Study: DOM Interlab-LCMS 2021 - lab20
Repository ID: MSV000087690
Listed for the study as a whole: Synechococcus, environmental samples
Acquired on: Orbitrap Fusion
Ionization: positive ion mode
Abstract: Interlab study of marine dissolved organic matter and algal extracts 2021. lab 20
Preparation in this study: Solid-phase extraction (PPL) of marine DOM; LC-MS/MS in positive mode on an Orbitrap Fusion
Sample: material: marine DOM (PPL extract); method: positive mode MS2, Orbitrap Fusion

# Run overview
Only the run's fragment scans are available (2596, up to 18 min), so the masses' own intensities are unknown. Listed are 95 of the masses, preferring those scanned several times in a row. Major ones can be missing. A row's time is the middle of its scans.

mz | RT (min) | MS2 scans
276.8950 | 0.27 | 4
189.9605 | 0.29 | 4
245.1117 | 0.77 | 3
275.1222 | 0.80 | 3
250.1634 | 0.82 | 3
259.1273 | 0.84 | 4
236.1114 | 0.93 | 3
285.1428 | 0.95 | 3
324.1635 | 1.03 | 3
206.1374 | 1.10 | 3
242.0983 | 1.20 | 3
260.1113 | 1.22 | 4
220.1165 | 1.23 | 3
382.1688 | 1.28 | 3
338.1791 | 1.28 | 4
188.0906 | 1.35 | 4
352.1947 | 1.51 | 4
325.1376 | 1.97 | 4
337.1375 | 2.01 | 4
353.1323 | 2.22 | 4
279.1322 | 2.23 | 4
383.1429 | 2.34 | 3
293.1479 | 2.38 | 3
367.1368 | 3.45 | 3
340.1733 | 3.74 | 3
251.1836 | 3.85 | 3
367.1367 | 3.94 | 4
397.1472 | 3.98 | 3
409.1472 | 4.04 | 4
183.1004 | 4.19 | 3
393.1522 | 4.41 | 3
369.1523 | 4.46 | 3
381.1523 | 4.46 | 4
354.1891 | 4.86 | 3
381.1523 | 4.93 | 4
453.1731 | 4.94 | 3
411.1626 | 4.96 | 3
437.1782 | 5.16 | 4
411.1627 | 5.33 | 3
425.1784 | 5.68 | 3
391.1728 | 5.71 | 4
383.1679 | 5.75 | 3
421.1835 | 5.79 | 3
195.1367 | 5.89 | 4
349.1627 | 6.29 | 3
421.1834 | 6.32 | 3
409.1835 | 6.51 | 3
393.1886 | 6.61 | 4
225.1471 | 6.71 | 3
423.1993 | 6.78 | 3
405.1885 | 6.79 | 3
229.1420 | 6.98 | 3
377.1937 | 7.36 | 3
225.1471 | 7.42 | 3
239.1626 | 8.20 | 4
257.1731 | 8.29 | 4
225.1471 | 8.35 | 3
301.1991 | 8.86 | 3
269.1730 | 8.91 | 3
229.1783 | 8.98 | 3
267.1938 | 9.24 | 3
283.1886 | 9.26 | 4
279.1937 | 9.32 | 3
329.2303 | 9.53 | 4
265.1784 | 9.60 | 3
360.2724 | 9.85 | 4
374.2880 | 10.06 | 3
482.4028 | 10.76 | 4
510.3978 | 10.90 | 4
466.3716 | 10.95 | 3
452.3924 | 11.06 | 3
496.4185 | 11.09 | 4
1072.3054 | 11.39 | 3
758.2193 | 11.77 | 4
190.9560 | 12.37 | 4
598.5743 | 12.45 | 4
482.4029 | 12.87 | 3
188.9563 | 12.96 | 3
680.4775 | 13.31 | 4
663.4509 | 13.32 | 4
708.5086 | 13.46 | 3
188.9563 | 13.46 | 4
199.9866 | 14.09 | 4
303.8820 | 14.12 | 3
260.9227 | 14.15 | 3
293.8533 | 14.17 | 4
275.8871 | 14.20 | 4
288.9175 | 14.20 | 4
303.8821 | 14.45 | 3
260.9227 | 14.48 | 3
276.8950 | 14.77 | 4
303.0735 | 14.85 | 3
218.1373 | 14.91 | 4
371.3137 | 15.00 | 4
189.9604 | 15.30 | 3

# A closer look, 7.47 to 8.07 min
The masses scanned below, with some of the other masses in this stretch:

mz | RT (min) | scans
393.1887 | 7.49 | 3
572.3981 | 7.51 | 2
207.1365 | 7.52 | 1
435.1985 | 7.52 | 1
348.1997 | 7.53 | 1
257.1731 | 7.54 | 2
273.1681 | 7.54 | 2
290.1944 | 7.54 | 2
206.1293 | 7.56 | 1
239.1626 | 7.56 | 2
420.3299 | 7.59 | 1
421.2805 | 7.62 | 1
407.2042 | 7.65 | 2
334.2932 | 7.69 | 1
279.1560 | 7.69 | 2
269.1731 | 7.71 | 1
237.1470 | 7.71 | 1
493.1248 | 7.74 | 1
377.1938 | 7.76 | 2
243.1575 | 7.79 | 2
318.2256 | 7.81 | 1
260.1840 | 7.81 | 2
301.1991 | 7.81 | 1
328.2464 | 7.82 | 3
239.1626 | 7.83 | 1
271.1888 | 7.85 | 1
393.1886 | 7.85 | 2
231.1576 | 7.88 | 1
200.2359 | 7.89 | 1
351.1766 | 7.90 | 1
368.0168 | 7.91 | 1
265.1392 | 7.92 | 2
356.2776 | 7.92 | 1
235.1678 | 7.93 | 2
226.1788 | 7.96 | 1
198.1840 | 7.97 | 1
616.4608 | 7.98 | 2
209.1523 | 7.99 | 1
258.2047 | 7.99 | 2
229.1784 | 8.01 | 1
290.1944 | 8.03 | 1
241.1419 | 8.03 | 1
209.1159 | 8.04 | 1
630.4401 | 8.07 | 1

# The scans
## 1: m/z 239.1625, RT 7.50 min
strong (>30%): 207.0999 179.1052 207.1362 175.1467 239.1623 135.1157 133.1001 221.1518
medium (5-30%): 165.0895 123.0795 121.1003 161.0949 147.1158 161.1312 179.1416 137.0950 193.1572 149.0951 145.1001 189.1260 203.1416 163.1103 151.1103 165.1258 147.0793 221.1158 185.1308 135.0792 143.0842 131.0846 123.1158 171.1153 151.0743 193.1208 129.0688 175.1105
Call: The ion is C14H23O3+.
Peaks: 239.1623: C14H23O3+ (precursor); 221.1518: C14H21O2+ (H2O lost); 207.1362: C13H19O2+ (CH4O lost); 203.1416: C14H19O+ (2 H2O lost); 193.1572: C13H21O+ (CH2O2 lost); 193.1208: C12H17O2+ (C2H6O lost); 189.1260: C13H17O+; 185.1308: C14H17+ (3 H2O lost); 179.1416: C12H19O+ (C2H4O2 lost); 179.1052: C11H15O2+ (C3H8O lost); 175.1467: C13H19+ (CH2O2 + H2O lost); 175.1105: C12H15O+; 171.1153: C13H15+; 165.1258: C11H17O+ (C3H6O2 lost); 165.0895: C10H13O2+ (C4H10O lost); 163.1103: C11H15O+ (C3H8O2 lost); 161.1312: C12H17+ (C2H6O3 lost); 161.0949: C11H13O+; 151.1103: C10H15O+ (C4H8O2 lost); 151.0743: C9H11O2+ (C5H12O lost); 149.0951: C10H13O+ (C4H10O2 lost); 147.1158: C11H15+ (C3H8O3 lost); 145.1001: C11H13+; 143.0842: C11H11+; 137.0950: C9H13O+; 135.1157: C10H15+; 135.0792: C9H11O+; 133.1001: C10H13+; 131.0846: C10H11+; 129.0688: C10H9+; 123.1158: C9H15+; 123.0795: C8H11O+; 121.1003: C9H13+

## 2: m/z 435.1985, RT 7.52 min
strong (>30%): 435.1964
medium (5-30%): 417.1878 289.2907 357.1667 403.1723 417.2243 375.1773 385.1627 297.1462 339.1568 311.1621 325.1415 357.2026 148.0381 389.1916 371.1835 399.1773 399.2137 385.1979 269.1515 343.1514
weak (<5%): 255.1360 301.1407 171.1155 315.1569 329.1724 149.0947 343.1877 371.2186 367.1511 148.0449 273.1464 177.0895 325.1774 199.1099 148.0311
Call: Ion C23H31O8+, likely [M+H]+ of C23H30O8; structure open.
Peaks: 435.1964: C23H31O8+ (precursor); 417.1878: C23H29O7+ (H2O lost); 403.1723: C22H27O7+ (CH4O lost); 399.1773: C23H27O6+ (2 H2O lost); 385.1627: C22H25O6+; 375.1773: C21H27O6+ (C2H4O2 lost); 367.1511: C22H23O5+; 357.2026: C22H29O4+ (CH2O4 lost); 357.1667: C21H25O5+ (C2H6O3 lost); 343.1877: C21H27O4+ (C2H4O4 lost); 343.1514: C20H23O5+ (C3H8O3 lost); 339.1568: C21H23O4+; 329.1724: C20H25O4+; 325.1774: C21H25O3+; 325.1415: C20H21O4+; 315.1569: C19H23O4+; 311.1621: C20H23O3+; 301.1407: C18H21O4+; 297.1462: C19H21O3+; 273.1464: C17H21O3+; 269.1515: C18H21O2+; 255.1360: C17H19O2+; 199.1099: C14H15O+; 177.0895: C11H13O2+; 171.1155: C13H15+; 149.0947: C10H13O+

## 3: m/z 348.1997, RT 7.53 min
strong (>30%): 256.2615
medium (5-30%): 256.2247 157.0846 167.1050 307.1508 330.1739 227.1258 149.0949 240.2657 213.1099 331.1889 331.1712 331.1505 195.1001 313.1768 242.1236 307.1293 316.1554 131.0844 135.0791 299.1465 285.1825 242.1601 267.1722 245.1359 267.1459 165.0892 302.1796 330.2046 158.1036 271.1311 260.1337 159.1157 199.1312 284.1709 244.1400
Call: By mass alone: 159.1157 C12H15+, 157.0846 C8H13O3+, 149.0949 C10H13O+, 135.0791 C9H11O+, 131.0844 C10H11+.

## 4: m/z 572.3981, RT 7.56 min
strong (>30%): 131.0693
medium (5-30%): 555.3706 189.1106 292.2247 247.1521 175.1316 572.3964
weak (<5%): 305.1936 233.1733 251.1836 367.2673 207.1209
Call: Ion C27H58NO11+, likely [M+NH4]+ of C27H54O11; structure open.
Candidates for C27H54O11 [M+NH4]+, with the chance of each: CC(O)COC(C)COC(C)COC(C)COC(C)COC(C)COC(C)COC(C)COC(C)C(=O)O (in silico): 11%; CC(O)COC(C)COC(C)COC(C)COC(C)COC(C)COC(C)COC(C)COCCC(=O)O: 5%; CC(O)COC(C)COC(C)COC(C)C(=O)OC(C)COC(C)COC(C)COC(C)COC(C)CO: 3%; not listed: 81%
Peaks: 572.3964: C27H58NO11+ (precursor); 555.3706: C27H55O11+ (NH3 lost); 305.1936: C15H29O6+; 292.2247: C18H30NO2+; 247.1521: C12H23O5+; 189.1106: C9H17O4+; 175.1316: C9H19O3+; 131.0693: C6H11O3+

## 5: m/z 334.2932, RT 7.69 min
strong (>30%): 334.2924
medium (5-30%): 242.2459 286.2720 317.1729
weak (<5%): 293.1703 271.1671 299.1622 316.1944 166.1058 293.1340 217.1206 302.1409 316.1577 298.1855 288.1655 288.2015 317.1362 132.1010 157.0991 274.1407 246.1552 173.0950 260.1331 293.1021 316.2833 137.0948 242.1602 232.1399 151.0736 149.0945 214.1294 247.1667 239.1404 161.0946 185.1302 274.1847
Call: Ion C18H40NO4+, likely [M+H]+ of C18H39NO4; structure open.
Peaks: 334.2924: C18H40NO4+ (precursor); 286.2720: C17H36NO2+ (CH4O2 lost); 242.2459: C15H32NO+ (C3H8O3 lost); 166.1058: C6H16NO4+; 149.0945: C10H13O+; 137.0948: C9H13O+; 132.1010: C6H14NO2+

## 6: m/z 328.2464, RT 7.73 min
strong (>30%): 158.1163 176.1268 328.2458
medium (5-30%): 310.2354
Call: Likely CC(C)CC1NC(=O)CCCCCCCC(C)OC(=O)CC1O or a close isomer (C18H33NO4, [M+H]+).
Candidates for C18H33NO4 [M+H]+, with the chance of each: CC(C)CC1NC(=O)CCCCCCCC(C)OC(=O)CC1O: 14%; not listed: 86%
Peaks: 328.2458: C18H34NO4+ (precursor); 310.2354: C18H32NO3+ (H2O lost); 176.1268: C8H18NO3+; 158.1163: C8H16NO2+

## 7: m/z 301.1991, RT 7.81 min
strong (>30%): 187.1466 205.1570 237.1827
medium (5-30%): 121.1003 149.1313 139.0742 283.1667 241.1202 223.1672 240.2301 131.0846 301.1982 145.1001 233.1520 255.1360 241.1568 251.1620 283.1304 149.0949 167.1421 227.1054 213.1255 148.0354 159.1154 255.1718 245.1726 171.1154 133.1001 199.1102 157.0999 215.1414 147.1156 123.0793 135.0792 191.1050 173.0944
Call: Ion C16H29O5+, likely [M+H]+ of C16H28O5; structure open.
Peaks: 301.1982: C16H29O5+ (precursor); 251.1620: C15H23O3+; 245.1726: C13H25O4+ (C3H4O lost); 237.1827: C15H25O2+ (CH2O2 + H2O lost); 233.1520: C15H21O2+; 223.1672: C14H23O2+ (C2H6O3 lost); 215.1414: C15H19O+; 213.1255: C15H17O+; 205.1570: C14H21O+; 199.1102: C14H15O+; 187.1466: C14H19+; 171.1154: C13H15+; 167.1421: C11H19O+; 159.1154: C12H15+; 157.0999: C12H13+; 149.1313: C11H17+; 149.0949: C10H13O+; 147.1156: C11H15+; 145.1001: C11H13+; 139.0742: C8H11O2+; 135.0792: C9H11O+; 133.1001: C10H13+; 131.0846: C10H11+; 123.0793: C8H11O+; 121.1003: C9H13+

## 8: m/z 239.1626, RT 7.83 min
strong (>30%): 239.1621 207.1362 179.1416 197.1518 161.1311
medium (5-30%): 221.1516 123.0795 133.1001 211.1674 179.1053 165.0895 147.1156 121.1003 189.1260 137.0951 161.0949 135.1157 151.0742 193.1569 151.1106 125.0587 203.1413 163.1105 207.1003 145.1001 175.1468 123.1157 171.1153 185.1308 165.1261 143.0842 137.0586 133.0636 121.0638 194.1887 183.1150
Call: The ion is C14H23O3+. A better scan would help confirm this.
Peaks: 239.1621: C14H23O3+ (precursor); 221.1516: C14H21O2+ (H2O lost); 211.1674: C13H23O2+ (CO lost); 207.1362: C13H19O2+ (CH4O lost); 203.1413: C14H19O+ (2 H2O lost); 197.1518: C12H21O2+ (C2H2O lost); 193.1569: C13H21O+ (CH2O2 lost); 189.1260: C13H17O+; 185.1308: C14H17+ (3 H2O lost); 179.1416: C12H19O+ (C2H4O2 lost); 179.1053: C11H15O2+ (C3H8O lost); 175.1468: C13H19+ (CH2O2 + H2O lost); 171.1153: C13H15+; 165.1261: C11H17O+ (C3H6O2 lost); 165.0895: C10H13O2+ (C4H10O lost); 163.1105: C11H15O+ (C3H8O2 lost); 161.1311: C12H17+ (C2H6O3 lost); 161.0949: C11H13O+; 151.1106: C10H15O+ (C4H8O2 lost); 151.0742: C9H11O2+ (C5H12O lost); 147.1156: C11H15+ (C3H8O3 lost); 145.1001: C11H13+; 143.0842: C11H11+; 137.0951: C9H13O+; 137.0586: C8H9O2+; 135.1157: C10H15+; 133.1001: C10H13+; 125.0587: C7H9O2+; 123.1157: C9H15+; 123.0795: C8H11O+; 121.1003: C9H13+; 121.0638: C8H9O+

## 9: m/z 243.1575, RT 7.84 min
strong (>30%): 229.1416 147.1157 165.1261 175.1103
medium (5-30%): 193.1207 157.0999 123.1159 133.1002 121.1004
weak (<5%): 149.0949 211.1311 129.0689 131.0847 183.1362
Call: Tentatively the lipid FA 12:2;O2 methyl ester (C13H22O4, [M+H]+).
Peaks: 229.1416: C12H21O4+ (CH2 lost); 193.1207: C12H17O2+; 175.1103: C12H15O+; 165.1261: C11H17O+ (C2H6O3 lost); 157.0999: C12H13+; 147.1157: C11H15+; 133.1002: C10H13+; 123.1159: C9H15+; 121.1004: C9H13+

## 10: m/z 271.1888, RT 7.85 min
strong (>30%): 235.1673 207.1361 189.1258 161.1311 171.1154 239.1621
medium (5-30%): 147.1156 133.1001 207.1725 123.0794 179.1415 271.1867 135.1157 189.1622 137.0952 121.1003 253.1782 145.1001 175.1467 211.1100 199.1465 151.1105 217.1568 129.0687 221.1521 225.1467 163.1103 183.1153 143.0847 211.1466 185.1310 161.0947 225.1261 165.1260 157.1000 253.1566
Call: Ion C15H27O4+, likely [M+H]+ of C15H26O4; structure open.
Peaks: 271.1867: C15H27O4+ (precursor); 253.1782: C15H25O3+ (H2O lost); 239.1621: C14H23O3+ (CH4O lost); 235.1673: C15H23O2+ (2 H2O lost); 225.1467: C13H21O3+ (C2H6O lost); 221.1521: C14H21O2+; 217.1568: C15H21O+ (3 H2O lost); 207.1725: C14H23O+ (CH2O2 + H2O lost); 207.1361: C13H19O2+; 199.1465: C15H19+; 189.1622: C14H21+; 189.1258: C13H17O+; 185.1310: C14H17+; 183.1153: C14H15+; 179.1415: C12H19O+ (C3H8O3 lost); 175.1467: C13H19+; 171.1154: C13H15+; 165.1260: C11H17O+; 161.1311: C12H17+; 157.1000: C12H13+; 151.1105: C10H15O+; 147.1156: C11H15+; 145.1001: C11H13+; 143.0847: C11H11+; 137.0952: C9H13O+; 135.1157: C10H15+; 133.1001: C10H13+; 129.0687: C10H9+; 123.0794: C8H11O+; 121.1003: C9H13+

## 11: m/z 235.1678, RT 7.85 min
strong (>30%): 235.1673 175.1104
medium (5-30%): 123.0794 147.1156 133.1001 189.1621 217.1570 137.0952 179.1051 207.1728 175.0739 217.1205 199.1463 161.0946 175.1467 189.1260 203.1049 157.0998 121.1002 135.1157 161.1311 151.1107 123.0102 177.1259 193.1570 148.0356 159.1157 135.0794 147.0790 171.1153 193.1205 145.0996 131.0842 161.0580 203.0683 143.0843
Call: The ion is C15H23O2+.
Peaks: 235.1673: C15H23O2+ (precursor); 217.1570: C15H21O+ (H2O lost); 207.1728: C14H23O+ (CO lost); 199.1463: C15H19+ (2 H2O lost); 193.1570: C13H21O+ (C2H2O lost); 193.1205: C12H17O2+ (C3H6 lost); 189.1621: C14H21+ (CH2O2 lost); 189.1260: C13H17O+ (C2H6O lost); 179.1051: C11H15O2+ (C4H8 lost); 177.1259: C12H17O+ (C3H6O lost); 175.1467: C13H19+ (C2H4O2 lost); 175.1104: C12H15O+ (C3H8O lost); 171.1153: C13H15+; 161.1311: C12H17+ (C3H6O2 lost); 161.0946: C11H13O+ (C4H10O lost); 159.1157: C12H15+ (C3H8O2 lost); 157.0998: C12H13+; 151.1107: C10H15O+ (C5H8O lost); 147.1156: C11H15+ (C4H8O2 lost); 147.0790: C10H11O+ (C5H12O lost); 145.0996: C11H13+ (C4H10O2 lost); 137.0952: C9H13O+ (C6H10O lost); 135.1157: C10H15+; 135.0794: C9H11O+; 133.1001: C10H13+; 131.0842: C10H11+; 123.0794: C8H11O+; 121.1002: C9H13+

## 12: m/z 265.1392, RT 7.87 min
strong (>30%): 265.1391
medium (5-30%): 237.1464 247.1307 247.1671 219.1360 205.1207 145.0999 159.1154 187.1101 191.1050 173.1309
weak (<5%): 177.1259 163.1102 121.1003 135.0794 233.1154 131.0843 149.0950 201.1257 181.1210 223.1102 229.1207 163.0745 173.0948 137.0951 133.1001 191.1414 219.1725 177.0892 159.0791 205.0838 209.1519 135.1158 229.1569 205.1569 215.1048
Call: Ion C13H22NaO4+, likely [M+Na]+ of C13H22O4; structure open. Another ion of the same compound would help confirm this.
Peaks: 265.1391: C13H22NaO4+ (precursor); 205.1207: C13H17O2+; 191.1414: C13H19O+; 191.1050: C12H15O2+; 187.1101: C13H15O+; 181.1210: C11H17O2+ (C2H5NaO2 lost); 177.1259: C12H17O+; 177.0892: C11H13O2+; 173.1309: C13H17+; 173.0948: C12H13O+; 163.1102: C11H15O+; 163.0745: C10H11O2+; 159.1154: C12H15+; 159.0791: C11H11O+; 149.0950: C10H13O+; 145.0999: C11H13+; 137.0951: C9H13O+; 135.1158: C10H15+; 135.0794: C9H11O+; 133.1001: C10H13+; 131.0843: C10H11+; 121.1003: C9H13+

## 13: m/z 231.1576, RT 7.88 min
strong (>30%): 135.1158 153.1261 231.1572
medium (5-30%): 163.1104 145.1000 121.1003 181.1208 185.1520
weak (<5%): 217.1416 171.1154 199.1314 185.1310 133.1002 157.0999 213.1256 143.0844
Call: Ion C12H23O4+, likely [M+H]+ of C12H22O4; structure open.
Candidates for C12H22O4 [M+H]+, with the chance of each: 11-methoxy-11-oxoundecanoic acid, COC(=O)CCCCCCCCCC(=O)O: 10%; Dodecanedioic acid, O=C(O)CCCCCCCCCCC(=O)O: 10%; not listed: 80%
Peaks: 231.1572: C12H23O4+ (precursor); 217.1416: C11H21O4+ (CH2 lost); 185.1520: C11H21O2+ (CH2O2 lost); 181.1208: C11H17O2+; 163.1104: C11H15O+; 153.1261: C10H17O+ (C2H6O3 lost); 145.1000: C11H13+; 135.1158: C10H15+; 121.1003: C9H13+

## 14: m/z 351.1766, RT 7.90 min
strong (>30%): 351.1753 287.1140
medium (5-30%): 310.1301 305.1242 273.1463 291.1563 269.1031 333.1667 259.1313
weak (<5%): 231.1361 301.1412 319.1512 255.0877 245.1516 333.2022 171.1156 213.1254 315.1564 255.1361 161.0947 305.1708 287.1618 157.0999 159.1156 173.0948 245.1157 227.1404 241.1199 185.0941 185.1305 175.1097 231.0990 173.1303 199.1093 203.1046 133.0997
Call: Neutral losses: H2O to 333.1667, CH4O to 319.1512, C2H4O2 to 291.1563. By mass alone: 171.1156 C13H15+, 159.1156 C12H15+, 157.0999 C12H13+, 133.0997 C10H13+.

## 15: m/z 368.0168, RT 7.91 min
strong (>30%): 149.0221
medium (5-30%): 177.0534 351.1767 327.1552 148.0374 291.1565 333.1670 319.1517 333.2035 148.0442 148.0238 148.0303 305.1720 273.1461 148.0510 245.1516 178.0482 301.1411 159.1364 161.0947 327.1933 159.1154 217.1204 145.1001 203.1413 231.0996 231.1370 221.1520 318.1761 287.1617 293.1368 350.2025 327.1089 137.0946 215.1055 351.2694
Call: By mass alone: 159.1364 C9H19O2+, 159.1154 C12H15+, 145.1001 C11H13+, 137.0946 C9H13O+.

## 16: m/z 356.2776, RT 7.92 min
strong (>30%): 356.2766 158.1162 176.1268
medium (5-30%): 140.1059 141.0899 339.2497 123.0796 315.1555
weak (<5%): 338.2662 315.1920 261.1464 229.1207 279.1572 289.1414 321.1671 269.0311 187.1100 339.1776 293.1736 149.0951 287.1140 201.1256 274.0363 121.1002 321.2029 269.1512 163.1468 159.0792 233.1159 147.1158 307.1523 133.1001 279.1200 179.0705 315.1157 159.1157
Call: The ion is C20H38NO4+.
Peaks: 356.2766: C20H38NO4+ (precursor); 339.2497: C20H35O4+ (NH3 lost); 338.2662: C20H36NO3+ (H2O lost); 176.1268: C8H18NO3+; 158.1162: C8H16NO2+; 141.0899: C8H13O2+; 140.1059: C8H14NO+; 123.0796: C8H11O+

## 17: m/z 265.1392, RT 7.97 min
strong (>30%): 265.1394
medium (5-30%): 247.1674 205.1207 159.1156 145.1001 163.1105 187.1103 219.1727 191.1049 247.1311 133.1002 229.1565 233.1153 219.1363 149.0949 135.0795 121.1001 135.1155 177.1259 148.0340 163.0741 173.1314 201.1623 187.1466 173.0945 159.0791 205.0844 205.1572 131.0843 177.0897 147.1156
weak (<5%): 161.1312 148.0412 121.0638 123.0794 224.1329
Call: Ion C13H22NaO4+, likely [M+Na]+ of C13H22O4; structure open. Another ion of the same compound would help confirm this.
Peaks: 265.1394: C13H22NaO4+ (precursor); 205.1207: C13H17O2+; 191.1049: C12H15O2+; 187.1103: C13H15O+; 177.1259: C12H17O+; 177.0897: C11H13O2+; 173.1314: C13H17+; 173.0945: C12H13O+; 163.1105: C11H15O+; 163.0741: C10H11O2+; 161.1312: C12H17+; 159.1156: C12H15+; 159.0791: C11H11O+; 149.0949: C10H13O+; 147.1156: C11H15+; 145.1001: C11H13+; 135.1155: C10H15+; 135.0795: C9H11O+; 133.1002: C10H13+; 131.0843: C10H11+; 123.0794: C8H11O+; 121.1001: C9H13+; 121.0638: C8H9O+

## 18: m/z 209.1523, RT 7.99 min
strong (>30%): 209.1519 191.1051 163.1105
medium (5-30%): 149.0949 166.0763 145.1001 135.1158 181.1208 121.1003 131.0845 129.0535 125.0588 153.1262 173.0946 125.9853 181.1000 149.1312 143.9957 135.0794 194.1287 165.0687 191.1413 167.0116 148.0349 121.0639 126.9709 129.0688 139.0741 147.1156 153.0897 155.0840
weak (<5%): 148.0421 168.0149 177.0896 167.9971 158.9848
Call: The ion is C13H21O2+.
Peaks: 209.1519: C13H21O2+ (precursor); 194.1287: C12H18O2+•; 191.1413: C13H19O+ (H2O lost); 181.1208: C11H17O2+ (C2H4 lost); 163.1105: C11H15O+ (C2H6O lost); 153.1262: C10H17O+ (C3H4O lost); 153.0897: C9H13O2+ (C4H8 lost); 149.1312: C11H17+ (C2H4O2 lost); 149.0949: C10H13O+ (C3H8O lost); 147.1156: C11H15+ (C2H6O2 lost); 145.1001: C11H13+; 139.0741: C8H11O2+ (C5H10 lost); 135.1158: C10H15+ (C3H6O2 lost); 135.0794: C9H11O+ (C4H10O lost); 131.0845: C10H11+; 129.0688: C10H9+; 125.0588: C7H9O2+ (C6H12 lost); 121.1003: C9H13+ (C4H8O2 lost); 121.0639: C8H9O+ (C5H12O lost)

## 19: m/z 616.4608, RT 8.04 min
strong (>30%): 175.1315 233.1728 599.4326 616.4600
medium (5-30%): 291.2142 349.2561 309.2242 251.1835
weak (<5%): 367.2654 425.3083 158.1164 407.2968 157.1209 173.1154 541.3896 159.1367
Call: Likely PPG (10), CC(O)COC(C)COC(C)COC(C)COC(C)COC(C)COC(C)COC(C)COC(C)COC(C)CO or a close isomer (C30H62O11, [M+NH4]+).
Candidates for C30H62O11 [M+NH4]+, with the chance of each: PPG (10), CC(O)COC(C)COC(C)COC(C)COC(C)COC(C)COC(C)COC(C)COC(C)COC(C)CO: 28%; not listed: 72%
Peaks: 616.4600: C30H66NO11+ (precursor); 599.4326: C30H63O11+ (NH3 lost); 367.2654: C18H39O7+; 309.2242: C15H33O6+; 291.2142: C15H31O5+; 251.1835: C12H27O5+; 233.1728: C12H25O4+; 175.1315: C9H19O3+

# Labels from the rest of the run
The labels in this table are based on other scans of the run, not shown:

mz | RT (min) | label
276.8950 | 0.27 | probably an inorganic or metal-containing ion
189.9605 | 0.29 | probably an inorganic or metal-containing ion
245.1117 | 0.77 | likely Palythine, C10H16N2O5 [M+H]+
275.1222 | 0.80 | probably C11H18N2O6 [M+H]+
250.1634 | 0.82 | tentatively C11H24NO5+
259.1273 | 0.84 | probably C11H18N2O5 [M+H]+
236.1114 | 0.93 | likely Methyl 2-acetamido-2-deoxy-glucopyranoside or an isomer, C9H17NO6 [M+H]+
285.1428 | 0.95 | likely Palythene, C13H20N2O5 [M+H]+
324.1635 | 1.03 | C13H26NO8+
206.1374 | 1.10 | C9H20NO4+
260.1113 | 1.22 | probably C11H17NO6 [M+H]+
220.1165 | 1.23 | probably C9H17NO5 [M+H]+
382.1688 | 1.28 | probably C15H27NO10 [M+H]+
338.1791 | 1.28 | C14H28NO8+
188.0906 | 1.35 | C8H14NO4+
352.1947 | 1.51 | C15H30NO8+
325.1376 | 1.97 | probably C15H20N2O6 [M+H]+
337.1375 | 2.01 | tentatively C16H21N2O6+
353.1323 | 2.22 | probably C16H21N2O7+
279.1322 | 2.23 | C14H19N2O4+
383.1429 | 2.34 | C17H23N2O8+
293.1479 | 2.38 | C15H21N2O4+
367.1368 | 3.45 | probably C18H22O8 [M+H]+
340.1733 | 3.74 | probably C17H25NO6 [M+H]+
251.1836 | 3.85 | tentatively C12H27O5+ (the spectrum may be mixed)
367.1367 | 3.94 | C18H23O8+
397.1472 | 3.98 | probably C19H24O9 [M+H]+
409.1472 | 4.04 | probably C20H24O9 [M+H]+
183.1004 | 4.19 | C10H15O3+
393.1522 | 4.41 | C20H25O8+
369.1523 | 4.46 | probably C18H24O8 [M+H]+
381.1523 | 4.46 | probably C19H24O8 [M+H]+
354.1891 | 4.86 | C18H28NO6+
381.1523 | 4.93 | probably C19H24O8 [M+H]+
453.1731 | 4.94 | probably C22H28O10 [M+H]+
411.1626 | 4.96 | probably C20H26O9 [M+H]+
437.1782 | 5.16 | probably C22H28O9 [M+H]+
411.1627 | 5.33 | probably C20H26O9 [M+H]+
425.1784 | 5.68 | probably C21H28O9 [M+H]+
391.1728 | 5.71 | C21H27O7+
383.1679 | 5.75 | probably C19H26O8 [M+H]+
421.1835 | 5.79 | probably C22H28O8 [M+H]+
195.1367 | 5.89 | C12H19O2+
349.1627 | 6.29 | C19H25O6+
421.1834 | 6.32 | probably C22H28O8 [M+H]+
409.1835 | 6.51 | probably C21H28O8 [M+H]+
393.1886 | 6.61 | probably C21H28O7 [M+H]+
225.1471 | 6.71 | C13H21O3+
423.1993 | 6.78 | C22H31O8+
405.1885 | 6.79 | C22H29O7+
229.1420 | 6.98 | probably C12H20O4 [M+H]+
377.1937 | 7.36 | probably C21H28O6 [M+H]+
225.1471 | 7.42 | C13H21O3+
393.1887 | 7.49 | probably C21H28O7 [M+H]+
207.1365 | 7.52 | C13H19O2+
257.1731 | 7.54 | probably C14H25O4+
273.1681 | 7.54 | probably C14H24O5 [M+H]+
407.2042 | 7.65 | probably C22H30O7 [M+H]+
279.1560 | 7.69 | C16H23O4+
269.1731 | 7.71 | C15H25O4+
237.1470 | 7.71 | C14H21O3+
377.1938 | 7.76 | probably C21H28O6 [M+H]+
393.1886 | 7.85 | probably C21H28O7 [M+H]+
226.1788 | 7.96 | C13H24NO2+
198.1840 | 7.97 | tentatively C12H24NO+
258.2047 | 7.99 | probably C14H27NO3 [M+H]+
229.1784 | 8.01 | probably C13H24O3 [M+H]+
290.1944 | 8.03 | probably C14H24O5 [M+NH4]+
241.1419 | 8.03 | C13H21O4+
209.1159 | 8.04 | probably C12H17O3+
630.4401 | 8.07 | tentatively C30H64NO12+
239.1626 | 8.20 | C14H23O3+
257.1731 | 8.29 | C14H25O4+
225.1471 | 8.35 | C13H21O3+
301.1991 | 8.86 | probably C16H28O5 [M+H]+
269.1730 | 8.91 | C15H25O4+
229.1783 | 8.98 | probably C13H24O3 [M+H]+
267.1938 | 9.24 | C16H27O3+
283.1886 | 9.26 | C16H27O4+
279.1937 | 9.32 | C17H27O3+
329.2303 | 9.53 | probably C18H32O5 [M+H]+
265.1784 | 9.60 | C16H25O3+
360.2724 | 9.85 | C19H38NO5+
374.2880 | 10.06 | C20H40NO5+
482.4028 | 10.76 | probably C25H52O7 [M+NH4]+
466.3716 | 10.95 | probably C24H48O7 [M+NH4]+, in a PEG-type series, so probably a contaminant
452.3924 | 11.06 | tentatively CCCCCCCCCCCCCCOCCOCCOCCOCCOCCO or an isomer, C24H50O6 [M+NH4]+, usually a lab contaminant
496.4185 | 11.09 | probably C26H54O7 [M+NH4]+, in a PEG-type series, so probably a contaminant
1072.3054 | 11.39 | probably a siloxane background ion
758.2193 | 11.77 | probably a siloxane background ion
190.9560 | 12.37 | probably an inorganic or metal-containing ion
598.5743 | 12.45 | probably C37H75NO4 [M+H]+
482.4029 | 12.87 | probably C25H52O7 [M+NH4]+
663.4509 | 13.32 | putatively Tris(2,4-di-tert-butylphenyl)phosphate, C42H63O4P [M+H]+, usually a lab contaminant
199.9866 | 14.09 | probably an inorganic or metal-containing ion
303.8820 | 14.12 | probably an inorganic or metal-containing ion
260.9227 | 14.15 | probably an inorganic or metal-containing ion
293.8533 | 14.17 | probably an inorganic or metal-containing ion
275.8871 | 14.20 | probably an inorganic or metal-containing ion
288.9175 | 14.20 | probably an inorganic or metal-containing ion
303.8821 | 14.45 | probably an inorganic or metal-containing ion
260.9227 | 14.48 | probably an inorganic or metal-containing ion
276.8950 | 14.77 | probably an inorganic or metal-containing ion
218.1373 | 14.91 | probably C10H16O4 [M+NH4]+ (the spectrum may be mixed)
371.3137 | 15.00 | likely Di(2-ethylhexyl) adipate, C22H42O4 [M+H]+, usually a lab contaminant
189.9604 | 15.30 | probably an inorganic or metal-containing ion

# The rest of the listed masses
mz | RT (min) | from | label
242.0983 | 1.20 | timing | probably [M+Na]+ of the molecule that gives 220.1165 (C9H17NO5)
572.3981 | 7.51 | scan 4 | probably C27H54O11 [M+NH4]+
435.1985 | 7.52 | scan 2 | probably C23H30O8 [M+H]+
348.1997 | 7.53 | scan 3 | not assigned
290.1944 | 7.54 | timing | probably [M+NH4]+ of the molecule that gives 273.1681 (C14H24O5)
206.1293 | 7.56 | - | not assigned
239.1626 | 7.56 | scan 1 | C14H23O3+
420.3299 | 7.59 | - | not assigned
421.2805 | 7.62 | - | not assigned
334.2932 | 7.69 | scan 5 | probably C18H39NO4 [M+H]+
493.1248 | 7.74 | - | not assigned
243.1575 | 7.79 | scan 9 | tentatively FA 12:2;O2 methyl ester, C13H22O4 [M+H]+
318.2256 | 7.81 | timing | probably [M+NH4]+ of the molecule that gives 301.1991 (C16H28O5)
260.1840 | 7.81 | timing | probably [M+NH4]+ of the molecule that gives 243.1575 (tentatively FA 12:2;O2 methyl ester)
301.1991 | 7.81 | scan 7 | probably C16H28O5 [M+H]+
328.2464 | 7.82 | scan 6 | likely CC(C)CC1NC(=O)CCCCCCCC(C)OC(=O)CC1O or an isomer, C18H33NO4 [M+H]+
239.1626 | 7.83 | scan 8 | probably C14H23O3+
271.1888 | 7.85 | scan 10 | probably C15H26O4 [M+H]+
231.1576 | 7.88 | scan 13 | probably C12H22O4 [M+H]+
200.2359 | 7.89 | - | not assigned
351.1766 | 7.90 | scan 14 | not assigned
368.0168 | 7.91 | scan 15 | not assigned
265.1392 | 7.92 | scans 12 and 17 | probably C13H22O4 [M+Na]+
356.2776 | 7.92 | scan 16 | C20H38NO4+
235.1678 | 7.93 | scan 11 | C15H23O2+
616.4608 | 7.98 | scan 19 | likely PPG (10) or an isomer, C30H62O11 [M+NH4]+, usually a lab contaminant
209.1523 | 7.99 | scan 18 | C13H21O2+
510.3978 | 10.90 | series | likely a PEG-type polymer or detergent, in a series 44.026 Da apart in neutral mass
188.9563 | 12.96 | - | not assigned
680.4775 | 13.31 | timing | probably [M+NH4]+ of the molecule that gives 663.4509 (putatively Tris(2,4-di-tert-butylphenyl)phosphate), usually a lab contaminant
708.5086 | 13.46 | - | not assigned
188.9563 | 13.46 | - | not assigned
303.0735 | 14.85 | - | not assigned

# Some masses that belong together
- At 1.23 min, 2 masses probably come from one molecule, C9H17NO5: 220.1165 [M+H]+ and 242.0983 [M+Na]+.
- At 7.54 min, 2 masses probably come from one molecule, C14H24O5: 273.1681 [M+H]+ and 290.1944 [M+NH4]+.
- At 7.79 min, 2 masses probably come from one molecule, tentatively FA 12:2;O2 methyl ester (C13H22O4): 243.1575 [M+H]+ and 260.1840 [M+NH4]+.
- At 7.81 min, 2 masses probably come from one molecule, C16H28O5: 301.1991 [M+H]+ and 318.2256 [M+NH4]+.
- At 13.32 min, 2 masses probably come from one molecule, putatively Tris(2,4-di-tert-butylphenyl)phosphate (C42H63O4P), usually a lab contaminant: 663.4509 [M+H]+ and 680.4775 [M+NH4]+.